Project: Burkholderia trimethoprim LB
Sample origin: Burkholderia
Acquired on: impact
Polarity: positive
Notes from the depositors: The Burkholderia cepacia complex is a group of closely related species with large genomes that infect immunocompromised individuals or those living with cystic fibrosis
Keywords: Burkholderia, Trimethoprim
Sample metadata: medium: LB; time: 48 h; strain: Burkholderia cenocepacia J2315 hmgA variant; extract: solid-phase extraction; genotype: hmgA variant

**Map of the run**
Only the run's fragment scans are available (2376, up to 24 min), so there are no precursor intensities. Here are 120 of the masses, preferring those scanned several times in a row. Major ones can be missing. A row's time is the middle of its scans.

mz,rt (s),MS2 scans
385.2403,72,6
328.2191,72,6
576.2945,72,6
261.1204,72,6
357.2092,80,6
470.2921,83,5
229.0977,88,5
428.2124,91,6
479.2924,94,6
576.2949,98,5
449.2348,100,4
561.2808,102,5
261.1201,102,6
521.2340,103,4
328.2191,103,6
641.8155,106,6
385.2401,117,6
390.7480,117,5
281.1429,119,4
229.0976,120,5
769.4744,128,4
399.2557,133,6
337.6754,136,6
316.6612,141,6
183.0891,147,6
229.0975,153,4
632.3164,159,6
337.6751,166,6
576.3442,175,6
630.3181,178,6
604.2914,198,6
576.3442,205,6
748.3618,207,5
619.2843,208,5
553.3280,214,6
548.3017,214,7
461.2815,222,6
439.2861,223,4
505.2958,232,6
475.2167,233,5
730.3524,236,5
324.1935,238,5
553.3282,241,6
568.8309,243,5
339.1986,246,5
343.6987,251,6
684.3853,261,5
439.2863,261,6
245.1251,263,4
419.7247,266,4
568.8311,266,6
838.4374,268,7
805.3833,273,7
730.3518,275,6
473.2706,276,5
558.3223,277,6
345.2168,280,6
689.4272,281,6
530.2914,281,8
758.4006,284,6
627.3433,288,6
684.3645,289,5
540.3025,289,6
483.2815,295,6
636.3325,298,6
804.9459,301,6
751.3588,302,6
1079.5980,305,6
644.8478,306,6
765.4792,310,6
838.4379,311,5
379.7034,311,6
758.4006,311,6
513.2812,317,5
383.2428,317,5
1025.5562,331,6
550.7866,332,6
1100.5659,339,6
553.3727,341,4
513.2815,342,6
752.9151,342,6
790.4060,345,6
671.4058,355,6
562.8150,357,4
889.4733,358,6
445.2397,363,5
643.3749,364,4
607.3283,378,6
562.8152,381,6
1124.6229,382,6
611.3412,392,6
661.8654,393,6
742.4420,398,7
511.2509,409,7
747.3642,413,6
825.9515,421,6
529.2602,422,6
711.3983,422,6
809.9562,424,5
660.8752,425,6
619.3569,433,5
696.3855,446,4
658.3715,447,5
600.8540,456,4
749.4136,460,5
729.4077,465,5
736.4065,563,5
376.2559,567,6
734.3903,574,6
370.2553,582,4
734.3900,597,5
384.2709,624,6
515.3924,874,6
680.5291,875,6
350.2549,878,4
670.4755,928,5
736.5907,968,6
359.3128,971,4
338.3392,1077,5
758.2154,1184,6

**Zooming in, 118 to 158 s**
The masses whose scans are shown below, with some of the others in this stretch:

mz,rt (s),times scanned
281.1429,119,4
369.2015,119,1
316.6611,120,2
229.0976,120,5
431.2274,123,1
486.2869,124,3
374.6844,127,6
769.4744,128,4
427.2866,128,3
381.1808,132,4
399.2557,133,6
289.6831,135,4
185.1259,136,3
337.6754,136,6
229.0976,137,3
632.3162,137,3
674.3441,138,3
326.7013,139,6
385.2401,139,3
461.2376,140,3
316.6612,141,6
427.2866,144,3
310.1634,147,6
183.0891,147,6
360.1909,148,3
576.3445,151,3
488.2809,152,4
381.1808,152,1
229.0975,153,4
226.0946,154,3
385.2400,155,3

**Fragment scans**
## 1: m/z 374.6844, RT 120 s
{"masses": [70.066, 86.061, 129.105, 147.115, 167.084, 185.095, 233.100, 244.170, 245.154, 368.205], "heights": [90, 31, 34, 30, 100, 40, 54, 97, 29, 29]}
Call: By mass alone: 86.061 C4H8NO+, 70.066 C4H8N+. Commonly read as 70.066 (proline immonium), though other structures fit. Formula: undetermined. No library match.

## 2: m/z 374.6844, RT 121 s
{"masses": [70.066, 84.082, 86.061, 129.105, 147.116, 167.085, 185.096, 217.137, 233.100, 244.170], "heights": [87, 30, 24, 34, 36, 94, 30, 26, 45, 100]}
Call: By mass alone: 86.061 C4H8NO+, 84.082 C5H10N+, 70.066 C4H8N+. Commonly read as 84.082 (lysine or pipecolate immonium), 70.066 (proline immonium), though other structures fit. Formula: undetermined. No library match.

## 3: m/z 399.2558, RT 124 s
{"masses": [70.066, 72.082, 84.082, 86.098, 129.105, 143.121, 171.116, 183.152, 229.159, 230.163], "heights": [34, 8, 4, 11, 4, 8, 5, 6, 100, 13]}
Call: Tentatively CCC(C)C(NC(=O)C1CCCN1C(=O)C(NC(=O)C(C)N)C(C)C)C(=O)O or a related isomer (C19H34N4O5, [M+H]+). Confidence 0.52.
Chance of each structure for C19H34N4O5 [M+H]+: CCC(C)C(NC(=O)C1CCCN1C(=O)C(NC(=O)C(C)N)C(C)C)C(=O)O (0.36); CC(C)CC(NC(=O)C1CCCN1C(=O)C(NC(=O)C(C)N)C(C)C)C(=O)O (in silico) (0.03); not listed (0.61)
Fragment ions: 171.116: C13H15+; 72.082: C4H10N+; 70.066: C4H8N+

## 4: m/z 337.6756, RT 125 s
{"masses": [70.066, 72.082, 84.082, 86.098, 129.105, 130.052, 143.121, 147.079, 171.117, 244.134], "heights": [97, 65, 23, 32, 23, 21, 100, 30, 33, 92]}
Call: By mass alone: 72.082 C4H10N+, 70.066 C4H8N+. Commonly read as 70.066 (proline immonium), though other structures fit. Formula: undetermined. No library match.

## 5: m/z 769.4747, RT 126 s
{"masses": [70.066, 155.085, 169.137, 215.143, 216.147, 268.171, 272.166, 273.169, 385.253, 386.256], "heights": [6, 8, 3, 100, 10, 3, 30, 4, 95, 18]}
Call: Tentative composition C36H65N8O10+. This ion alone may not settle the call. Confidence 0.56.
Fragment ions: 215.143: C15H19O+; 155.085: C12H11+; 70.066: C4H8N+

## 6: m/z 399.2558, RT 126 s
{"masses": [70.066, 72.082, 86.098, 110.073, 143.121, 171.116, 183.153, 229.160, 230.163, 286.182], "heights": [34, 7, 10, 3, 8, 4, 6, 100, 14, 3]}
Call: Tentatively CCC(C)C(NC(=O)C1CCCN1C(=O)C(NC(=O)C(C)N)C(C)C)C(=O)O or a related isomer (C19H34N4O5, [M+H]+). Confidence 0.52.
Chance of each structure for C19H34N4O5 [M+H]+: CCC(C)C(NC(=O)C1CCCN1C(=O)C(NC(=O)C(C)N)C(C)C)C(=O)O (0.36); CC(C)CC(NC(=O)C1CCCN1C(=O)C(NC(=O)C(C)N)C(C)C)C(=O)O (in silico) (0.03); not listed (0.61)
Fragment ions: 171.116: C13H15+; 86.098: C5H12N+; 72.082: C4H10N+; 70.066: C4H8N+

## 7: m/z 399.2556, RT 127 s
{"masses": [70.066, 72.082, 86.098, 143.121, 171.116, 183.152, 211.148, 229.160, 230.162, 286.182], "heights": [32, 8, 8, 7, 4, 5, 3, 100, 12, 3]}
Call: Tentatively CCC(C)C(NC(=O)C1CCCN1C(=O)C(NC(=O)C(C)N)C(C)C)C(=O)O or a related isomer (C19H34N4O5, [M+H]+). Confidence 0.52.
Chance of each structure for C19H34N4O5 [M+H]+: CCC(C)C(NC(=O)C1CCCN1C(=O)C(NC(=O)C(C)N)C(C)C)C(=O)O (0.36); CC(C)CC(NC(=O)C1CCCN1C(=O)C(NC(=O)C(C)N)C(C)C)C(=O)O (in silico) (0.03); not listed (0.61)
Fragment ions: 171.116: C13H15+; 72.082: C4H10N+; 70.066: C4H8N+

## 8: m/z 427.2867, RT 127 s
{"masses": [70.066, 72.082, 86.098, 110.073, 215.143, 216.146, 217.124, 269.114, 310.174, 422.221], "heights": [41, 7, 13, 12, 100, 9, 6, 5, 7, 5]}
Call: Ion C21H39N4O5+, likely [M+H]+ of C21H38N4O5; structure open. This scan alone may not settle the call. Confidence 0.90.
Fragment ions: 310.174: C15H24N3O4+; 269.114: C12H17N2O5+; 217.124: C14H17O2+; 215.143: C15H19O+; 86.098: C5H12N+; 72.082: C4H10N+; 70.066: C4H8N+

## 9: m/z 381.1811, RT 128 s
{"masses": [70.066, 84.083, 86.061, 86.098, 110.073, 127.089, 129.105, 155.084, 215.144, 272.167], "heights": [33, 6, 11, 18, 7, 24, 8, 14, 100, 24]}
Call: By mass alone: 86.061 C4H8NO+, 70.066 C4H8N+. Commonly read as 70.066 (proline immonium), though other structures fit. Formula: undetermined. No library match.

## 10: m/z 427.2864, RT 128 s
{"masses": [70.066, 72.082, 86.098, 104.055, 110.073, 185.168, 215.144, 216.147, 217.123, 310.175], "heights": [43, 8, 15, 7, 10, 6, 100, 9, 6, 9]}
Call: By mass alone: 72.082 C4H10N+, 70.066 C4H8N+. Commonly read as 70.066 (proline immonium), though other structures fit. Formula: undetermined. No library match.

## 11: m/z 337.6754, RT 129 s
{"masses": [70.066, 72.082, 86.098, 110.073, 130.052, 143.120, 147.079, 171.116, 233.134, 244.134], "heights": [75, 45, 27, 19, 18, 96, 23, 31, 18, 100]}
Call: By mass alone: 72.082 C4H10N+, 70.066 C4H8N+. Commonly read as 70.066 (proline immonium), though other structures fit. Formula: undetermined. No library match.

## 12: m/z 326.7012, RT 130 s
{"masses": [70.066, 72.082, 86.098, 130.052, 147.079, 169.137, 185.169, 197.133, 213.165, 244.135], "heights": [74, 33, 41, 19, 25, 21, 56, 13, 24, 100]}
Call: By mass alone: 72.082 C4H10N+, 70.066 C4H8N+. Commonly read as 70.066 (proline immonium), though other structures fit. Formula: undetermined. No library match.

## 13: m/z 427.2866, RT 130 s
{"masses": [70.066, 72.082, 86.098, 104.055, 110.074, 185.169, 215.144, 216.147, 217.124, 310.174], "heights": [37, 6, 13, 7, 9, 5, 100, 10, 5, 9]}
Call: Ion C21H39N4O5+, likely [M+H]+ of C21H38N4O5; structure open. This scan alone may not settle the call. Confidence 0.87.
Fragment ions: 310.174: C15H24N3O4+; 217.124: C14H17O2+; 215.144: C15H19O+; 72.082: C4H10N+; 70.066: C4H8N+

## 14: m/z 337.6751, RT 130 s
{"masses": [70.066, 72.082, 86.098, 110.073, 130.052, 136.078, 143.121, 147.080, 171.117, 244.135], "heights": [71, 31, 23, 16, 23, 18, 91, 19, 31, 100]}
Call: By mass alone: 86.098 C5H12N+, 72.082 C4H10N+, 70.066 C4H8N+. Commonly read as 86.098 (leucine or isoleucine immonium), 70.066 (proline immonium), though other structures fit. Formula: undetermined. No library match.

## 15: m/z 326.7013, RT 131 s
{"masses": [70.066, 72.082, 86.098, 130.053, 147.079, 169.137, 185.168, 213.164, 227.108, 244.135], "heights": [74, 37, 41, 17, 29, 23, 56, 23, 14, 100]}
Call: By mass alone: 72.082 C4H10N+, 70.066 C4H8N+. Commonly read as 70.066 (proline immonium), though other structures fit. Formula: undetermined. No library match.

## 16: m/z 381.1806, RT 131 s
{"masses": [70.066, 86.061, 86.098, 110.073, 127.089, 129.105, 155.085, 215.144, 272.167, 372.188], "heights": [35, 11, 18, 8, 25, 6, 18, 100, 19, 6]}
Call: By mass alone: 70.066 C4H8N+. Commonly read as 70.066 (proline immonium), though other structures fit. Formula: undetermined. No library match.

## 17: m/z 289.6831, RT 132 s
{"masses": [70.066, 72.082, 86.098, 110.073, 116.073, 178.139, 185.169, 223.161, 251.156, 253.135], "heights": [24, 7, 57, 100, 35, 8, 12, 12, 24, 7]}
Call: By mass alone: 72.082 C4H10N+, 70.066 C4H8N+. Commonly read as 70.066 (proline immonium), though other structures fit. Formula: undetermined. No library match.

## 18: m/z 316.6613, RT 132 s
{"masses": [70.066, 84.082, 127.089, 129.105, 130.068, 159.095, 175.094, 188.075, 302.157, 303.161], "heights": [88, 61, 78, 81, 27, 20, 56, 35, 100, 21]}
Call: By mass alone: 70.066 C4H8N+. Commonly read as 70.066 (proline immonium), though other structures fit. Formula: undetermined. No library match.

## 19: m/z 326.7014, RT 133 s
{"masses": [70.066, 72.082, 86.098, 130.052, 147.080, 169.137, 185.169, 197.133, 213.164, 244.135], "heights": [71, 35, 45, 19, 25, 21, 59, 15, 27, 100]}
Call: By mass alone: 72.082 C4H10N+, 70.066 C4H8N+. Commonly read as 70.066 (proline immonium), though other structures fit. Formula: undetermined. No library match.

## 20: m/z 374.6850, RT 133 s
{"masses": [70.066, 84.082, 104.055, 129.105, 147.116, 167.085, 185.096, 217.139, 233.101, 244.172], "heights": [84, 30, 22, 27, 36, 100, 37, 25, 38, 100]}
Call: By mass alone: 70.066 C4H8N+. Commonly read as 70.066 (proline immonium), though other structures fit. Formula: undetermined. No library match.

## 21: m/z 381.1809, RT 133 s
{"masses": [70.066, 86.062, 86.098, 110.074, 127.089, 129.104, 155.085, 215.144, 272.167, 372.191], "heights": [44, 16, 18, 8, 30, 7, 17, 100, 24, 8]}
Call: By mass alone: 70.066 C4H8N+. Commonly read as 70.066 (proline immonium), though other structures fit. Formula: undetermined. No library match.

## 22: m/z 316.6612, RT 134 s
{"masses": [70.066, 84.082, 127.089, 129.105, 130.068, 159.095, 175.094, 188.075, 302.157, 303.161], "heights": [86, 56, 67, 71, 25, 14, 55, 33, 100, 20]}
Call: By mass alone: 70.066 C4H8N+. Commonly read as 70.066 (proline immonium), though other structures fit. Formula: undetermined. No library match.

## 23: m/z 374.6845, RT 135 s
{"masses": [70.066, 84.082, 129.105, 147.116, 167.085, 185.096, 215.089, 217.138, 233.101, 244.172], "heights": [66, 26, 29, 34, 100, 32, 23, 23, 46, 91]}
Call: By mass alone: 84.082 C5H10N+, 70.066 C4H8N+. Commonly read as 84.082 (lysine or pipecolate immonium), 70.066 (proline immonium), though other structures fit. Formula: undetermined. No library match.

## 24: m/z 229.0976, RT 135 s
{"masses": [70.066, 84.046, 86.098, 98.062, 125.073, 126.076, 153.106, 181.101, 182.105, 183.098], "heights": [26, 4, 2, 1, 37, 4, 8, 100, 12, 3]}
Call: Composition C10H17N2O2S+; not identified further.

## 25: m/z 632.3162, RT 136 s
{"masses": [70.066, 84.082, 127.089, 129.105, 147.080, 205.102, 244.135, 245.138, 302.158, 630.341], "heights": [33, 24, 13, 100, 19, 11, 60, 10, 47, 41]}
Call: By mass alone: 84.082 C5H10N+, 70.066 C4H8N+. Commonly read as 84.082 (lysine or pipecolate immonium), 70.066 (proline immonium), though other structures fit. Formula: undetermined. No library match.

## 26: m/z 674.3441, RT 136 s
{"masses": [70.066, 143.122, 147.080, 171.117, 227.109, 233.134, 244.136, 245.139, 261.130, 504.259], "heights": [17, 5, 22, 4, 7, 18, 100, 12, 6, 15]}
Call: Ion C32H48N7O9+, likely [M+H]+ of C32H47N7O9; structure open. Confidence 0.98.
Chance of each structure for C32H47N7O9 [M+H]+: CC(N)C(=O)NC(C(=O)N1CCCC1C(=O)NC(Cc1ccc(O)cc1)C(=O)N1CCCC1C(=O)NC(CCC(N)=O)C(=O)O)C(C)C (0.45); not listed (0.55)
Fragment ions: 261.130: C8H17N6O4+; 233.134: C7H17N6O3+; 147.080: C10H11O+; 70.066: C4H8N+

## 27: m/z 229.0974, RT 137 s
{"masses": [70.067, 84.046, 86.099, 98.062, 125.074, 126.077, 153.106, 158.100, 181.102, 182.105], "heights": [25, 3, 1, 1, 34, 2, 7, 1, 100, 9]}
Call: Tentative composition C13H13N2O2+. This spectrum alone may not be enough to confirm it. Much of the strong signal is not assigned to this ion.

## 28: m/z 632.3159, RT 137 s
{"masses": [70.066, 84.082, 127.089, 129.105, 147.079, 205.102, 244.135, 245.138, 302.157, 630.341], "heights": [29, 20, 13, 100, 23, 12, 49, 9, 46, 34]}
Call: Tentative composition C30H46N7O6S+. This spectrum alone may not be enough to confirm it.

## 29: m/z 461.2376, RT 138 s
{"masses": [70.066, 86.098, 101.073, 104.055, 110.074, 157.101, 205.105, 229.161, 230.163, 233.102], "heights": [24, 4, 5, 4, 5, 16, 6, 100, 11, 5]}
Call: Composition C20H37N4O6S+; not identified further. Confidence 0.98. Likely class: Carboxylic acids and derivatives. This scan alone may not settle the call.
Fragment ions: 157.101: C12H13+; 70.066: C4H8N+

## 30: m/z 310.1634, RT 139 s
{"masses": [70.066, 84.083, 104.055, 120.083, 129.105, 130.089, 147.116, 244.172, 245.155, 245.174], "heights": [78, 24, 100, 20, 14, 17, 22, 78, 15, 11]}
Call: Tentative composition C16H24NO5+. May be an in-source fragment.

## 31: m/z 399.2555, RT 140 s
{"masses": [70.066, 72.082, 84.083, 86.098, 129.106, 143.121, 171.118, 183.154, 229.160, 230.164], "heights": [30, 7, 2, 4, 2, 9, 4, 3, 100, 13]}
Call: Tentatively CCC(C)C(NC(=O)C1CCCN1C(=O)C(NC(=O)C(C)N)C(C)C)C(=O)O or a related isomer (C19H34N4O5, [M+H]+). Confidence 0.52.
Chance of each structure for C19H34N4O5 [M+H]+: CCC(C)C(NC(=O)C1CCCN1C(=O)C(NC(=O)C(C)N)C(C)C)C(=O)O (0.36); CC(C)CC(NC(=O)C1CCCN1C(=O)C(NC(=O)C(C)N)C(C)C)C(=O)O (in silico) (0.03); not listed (0.61)
Fragment ions: 72.082: C4H10N+; 70.066: C4H8N+

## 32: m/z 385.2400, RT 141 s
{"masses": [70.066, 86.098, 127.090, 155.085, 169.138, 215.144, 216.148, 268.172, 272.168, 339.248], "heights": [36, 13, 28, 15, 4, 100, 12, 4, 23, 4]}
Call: By mass alone: 155.085 C12H11+, 70.066 C4H8N+. Commonly read as 70.066 (proline immonium), though other structures fit. Formula: undetermined. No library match.

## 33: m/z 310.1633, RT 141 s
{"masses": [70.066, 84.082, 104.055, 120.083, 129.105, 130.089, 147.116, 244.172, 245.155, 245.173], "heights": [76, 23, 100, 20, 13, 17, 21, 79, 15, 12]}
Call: Tentative composition C16H24NO5+. May be an in-source fragment.

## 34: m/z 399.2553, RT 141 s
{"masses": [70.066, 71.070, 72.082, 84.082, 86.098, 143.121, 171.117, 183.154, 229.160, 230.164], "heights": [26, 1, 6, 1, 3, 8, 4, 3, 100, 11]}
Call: Tentatively CCC(C)C(NC(=O)C1CCCN1C(=O)C(NC(=O)C(C)N)C(C)C)C(=O)O or a related isomer (C19H34N4O5, [M+H]+). Confidence 0.52.
Chance of each structure for C19H34N4O5 [M+H]+: CCC(C)C(NC(=O)C1CCCN1C(=O)C(NC(=O)C(C)N)C(C)C)C(=O)O (0.36); CC(C)CC(NC(=O)C1CCCN1C(=O)C(NC(=O)C(C)N)C(C)C)C(=O)O (in silico) (0.03); not listed (0.61)
Fragment ions: 72.082: C4H10N+; 70.066: C4H8N+

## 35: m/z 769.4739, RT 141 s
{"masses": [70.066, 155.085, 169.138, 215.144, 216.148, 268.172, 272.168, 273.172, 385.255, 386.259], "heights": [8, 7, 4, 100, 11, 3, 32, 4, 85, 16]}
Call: By mass alone: 155.085 C12H11+, 70.066 C4H8N+. Formula: undetermined. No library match.

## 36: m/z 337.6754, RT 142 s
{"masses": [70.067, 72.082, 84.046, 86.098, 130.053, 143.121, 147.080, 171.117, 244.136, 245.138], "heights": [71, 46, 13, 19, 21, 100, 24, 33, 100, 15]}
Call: By mass alone: 72.082 C4H10N+. Formula: undetermined. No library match.

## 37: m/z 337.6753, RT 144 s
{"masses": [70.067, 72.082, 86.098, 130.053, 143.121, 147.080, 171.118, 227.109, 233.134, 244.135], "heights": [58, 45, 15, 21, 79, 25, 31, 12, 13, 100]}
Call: By mass alone: 72.082 C4H10N+. Formula: undetermined. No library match.

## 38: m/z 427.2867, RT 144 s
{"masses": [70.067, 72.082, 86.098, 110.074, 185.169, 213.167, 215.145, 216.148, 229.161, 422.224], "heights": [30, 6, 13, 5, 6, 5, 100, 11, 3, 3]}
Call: Ion C21H39N4O5+, likely [M+H]+ of C21H38N4O5; structure open. This scan alone may not settle the call. Confidence 0.89.
Fragment ions: 215.145: C15H19O+

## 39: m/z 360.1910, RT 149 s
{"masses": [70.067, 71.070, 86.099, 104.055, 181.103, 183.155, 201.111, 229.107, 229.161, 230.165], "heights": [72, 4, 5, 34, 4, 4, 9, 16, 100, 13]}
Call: Composition C19H26N3O4+; not identified further. This scan alone may not settle the call. Much of the strong signal is not assigned to this ion.

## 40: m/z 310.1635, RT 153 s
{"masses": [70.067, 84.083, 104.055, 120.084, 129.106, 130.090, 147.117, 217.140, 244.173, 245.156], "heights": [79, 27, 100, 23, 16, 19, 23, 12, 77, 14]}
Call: Tentative composition C16H24NO5+. May be an in-source fragment. Much of the strong signal is not assigned to this ion.

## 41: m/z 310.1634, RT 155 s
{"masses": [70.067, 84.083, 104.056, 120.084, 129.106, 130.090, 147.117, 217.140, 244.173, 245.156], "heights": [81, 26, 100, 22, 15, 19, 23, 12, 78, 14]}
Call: Tentative composition C16H24NO5+. May be an in-source fragment. Much of the strong signal is not assigned to this ion.

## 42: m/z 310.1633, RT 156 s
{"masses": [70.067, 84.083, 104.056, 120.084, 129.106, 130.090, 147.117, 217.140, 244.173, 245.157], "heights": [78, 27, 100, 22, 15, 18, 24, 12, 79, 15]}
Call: Tentative composition C16H24NO5+. May be an in-source fragment. Much of the strong signal is not assigned to this ion.

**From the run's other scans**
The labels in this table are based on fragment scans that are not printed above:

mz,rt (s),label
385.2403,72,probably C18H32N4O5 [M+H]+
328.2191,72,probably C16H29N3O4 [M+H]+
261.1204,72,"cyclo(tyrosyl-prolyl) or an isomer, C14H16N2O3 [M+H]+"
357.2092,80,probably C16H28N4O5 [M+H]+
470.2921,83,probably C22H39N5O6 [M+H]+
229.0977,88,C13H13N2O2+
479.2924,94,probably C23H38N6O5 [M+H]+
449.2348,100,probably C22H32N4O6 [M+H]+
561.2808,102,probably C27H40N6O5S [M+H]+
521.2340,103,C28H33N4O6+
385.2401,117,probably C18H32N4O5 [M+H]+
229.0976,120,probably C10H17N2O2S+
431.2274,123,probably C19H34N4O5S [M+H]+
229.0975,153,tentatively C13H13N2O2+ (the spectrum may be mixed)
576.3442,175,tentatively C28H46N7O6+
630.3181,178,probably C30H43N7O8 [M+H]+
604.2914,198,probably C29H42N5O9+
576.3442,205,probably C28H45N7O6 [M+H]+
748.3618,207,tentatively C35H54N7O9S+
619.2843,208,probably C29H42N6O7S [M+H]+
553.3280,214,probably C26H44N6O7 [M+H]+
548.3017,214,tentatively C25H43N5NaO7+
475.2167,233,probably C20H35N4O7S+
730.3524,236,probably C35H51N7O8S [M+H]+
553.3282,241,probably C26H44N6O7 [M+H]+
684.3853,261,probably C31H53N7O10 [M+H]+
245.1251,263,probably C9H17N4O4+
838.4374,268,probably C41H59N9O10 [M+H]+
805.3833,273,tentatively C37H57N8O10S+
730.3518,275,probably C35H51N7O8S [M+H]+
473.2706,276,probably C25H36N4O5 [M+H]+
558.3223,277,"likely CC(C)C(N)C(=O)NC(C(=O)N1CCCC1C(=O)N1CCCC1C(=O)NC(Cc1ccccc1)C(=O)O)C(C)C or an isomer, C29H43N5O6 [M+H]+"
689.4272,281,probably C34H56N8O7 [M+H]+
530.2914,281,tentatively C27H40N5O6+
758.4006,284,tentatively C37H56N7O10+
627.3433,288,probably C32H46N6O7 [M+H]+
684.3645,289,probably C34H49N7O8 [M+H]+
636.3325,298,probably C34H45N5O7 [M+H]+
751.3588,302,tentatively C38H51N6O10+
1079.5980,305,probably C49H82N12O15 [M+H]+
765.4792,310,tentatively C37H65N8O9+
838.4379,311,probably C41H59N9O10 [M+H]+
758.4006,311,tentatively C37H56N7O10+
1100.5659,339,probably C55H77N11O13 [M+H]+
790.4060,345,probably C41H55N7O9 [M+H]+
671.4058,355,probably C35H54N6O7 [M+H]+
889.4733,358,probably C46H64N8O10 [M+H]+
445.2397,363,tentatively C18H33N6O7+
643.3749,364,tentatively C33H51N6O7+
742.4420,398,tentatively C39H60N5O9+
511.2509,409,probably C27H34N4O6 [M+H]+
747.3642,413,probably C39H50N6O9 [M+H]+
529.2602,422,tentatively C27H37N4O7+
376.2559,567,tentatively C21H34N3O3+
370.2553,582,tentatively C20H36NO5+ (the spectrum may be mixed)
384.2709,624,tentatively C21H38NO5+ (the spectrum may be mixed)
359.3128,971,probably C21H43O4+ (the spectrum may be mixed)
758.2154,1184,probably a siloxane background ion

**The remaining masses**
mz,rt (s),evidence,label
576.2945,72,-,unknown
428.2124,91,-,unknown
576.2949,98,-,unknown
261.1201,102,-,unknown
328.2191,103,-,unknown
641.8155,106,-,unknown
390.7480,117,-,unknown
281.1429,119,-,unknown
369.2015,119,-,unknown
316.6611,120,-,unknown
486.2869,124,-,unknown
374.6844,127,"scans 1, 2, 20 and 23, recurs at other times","unknown (perhaps background, or a peak's tail)"
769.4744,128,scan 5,tentatively C36H65N8O10+
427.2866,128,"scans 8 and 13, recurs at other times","probably C21H38N4O5 [M+H]+ (perhaps background, or a peak's tail)"
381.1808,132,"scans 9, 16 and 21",unknown
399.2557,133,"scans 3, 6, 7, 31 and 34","tentatively CCC(C)C(NC(=O)C1CCCN1C(=O)C(NC(=O)C(C)N)C(C)C)C(=O)O or an isomer, C19H34N4O5 [M+H]+"
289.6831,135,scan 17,unknown
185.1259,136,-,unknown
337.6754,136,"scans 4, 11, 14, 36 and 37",unknown
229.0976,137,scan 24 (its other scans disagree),probably C10H17N2O2S+
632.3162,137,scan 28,tentatively C30H46N7O6S+
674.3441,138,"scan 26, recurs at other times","probably C32H47N7O9 [M+H]+ (perhaps background, or a peak's tail)"
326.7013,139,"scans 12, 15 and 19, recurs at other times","unknown (perhaps background, or a peak's tail)"
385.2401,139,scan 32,unknown
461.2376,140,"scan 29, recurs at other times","probably C20H37N4O6S+ (perhaps background, or a peak's tail)"
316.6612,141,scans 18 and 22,unknown
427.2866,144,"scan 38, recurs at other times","probably C21H38N4O5 [M+H]+ (perhaps background, or a peak's tail)"
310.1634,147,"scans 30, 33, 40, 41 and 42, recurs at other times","tentatively C16H24NO5+ (perhaps background, or a peak's tail)"
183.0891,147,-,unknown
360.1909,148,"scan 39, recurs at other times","probably C19H26N3O4+ (the spectrum may be mixed) (perhaps background, or a peak's tail)"
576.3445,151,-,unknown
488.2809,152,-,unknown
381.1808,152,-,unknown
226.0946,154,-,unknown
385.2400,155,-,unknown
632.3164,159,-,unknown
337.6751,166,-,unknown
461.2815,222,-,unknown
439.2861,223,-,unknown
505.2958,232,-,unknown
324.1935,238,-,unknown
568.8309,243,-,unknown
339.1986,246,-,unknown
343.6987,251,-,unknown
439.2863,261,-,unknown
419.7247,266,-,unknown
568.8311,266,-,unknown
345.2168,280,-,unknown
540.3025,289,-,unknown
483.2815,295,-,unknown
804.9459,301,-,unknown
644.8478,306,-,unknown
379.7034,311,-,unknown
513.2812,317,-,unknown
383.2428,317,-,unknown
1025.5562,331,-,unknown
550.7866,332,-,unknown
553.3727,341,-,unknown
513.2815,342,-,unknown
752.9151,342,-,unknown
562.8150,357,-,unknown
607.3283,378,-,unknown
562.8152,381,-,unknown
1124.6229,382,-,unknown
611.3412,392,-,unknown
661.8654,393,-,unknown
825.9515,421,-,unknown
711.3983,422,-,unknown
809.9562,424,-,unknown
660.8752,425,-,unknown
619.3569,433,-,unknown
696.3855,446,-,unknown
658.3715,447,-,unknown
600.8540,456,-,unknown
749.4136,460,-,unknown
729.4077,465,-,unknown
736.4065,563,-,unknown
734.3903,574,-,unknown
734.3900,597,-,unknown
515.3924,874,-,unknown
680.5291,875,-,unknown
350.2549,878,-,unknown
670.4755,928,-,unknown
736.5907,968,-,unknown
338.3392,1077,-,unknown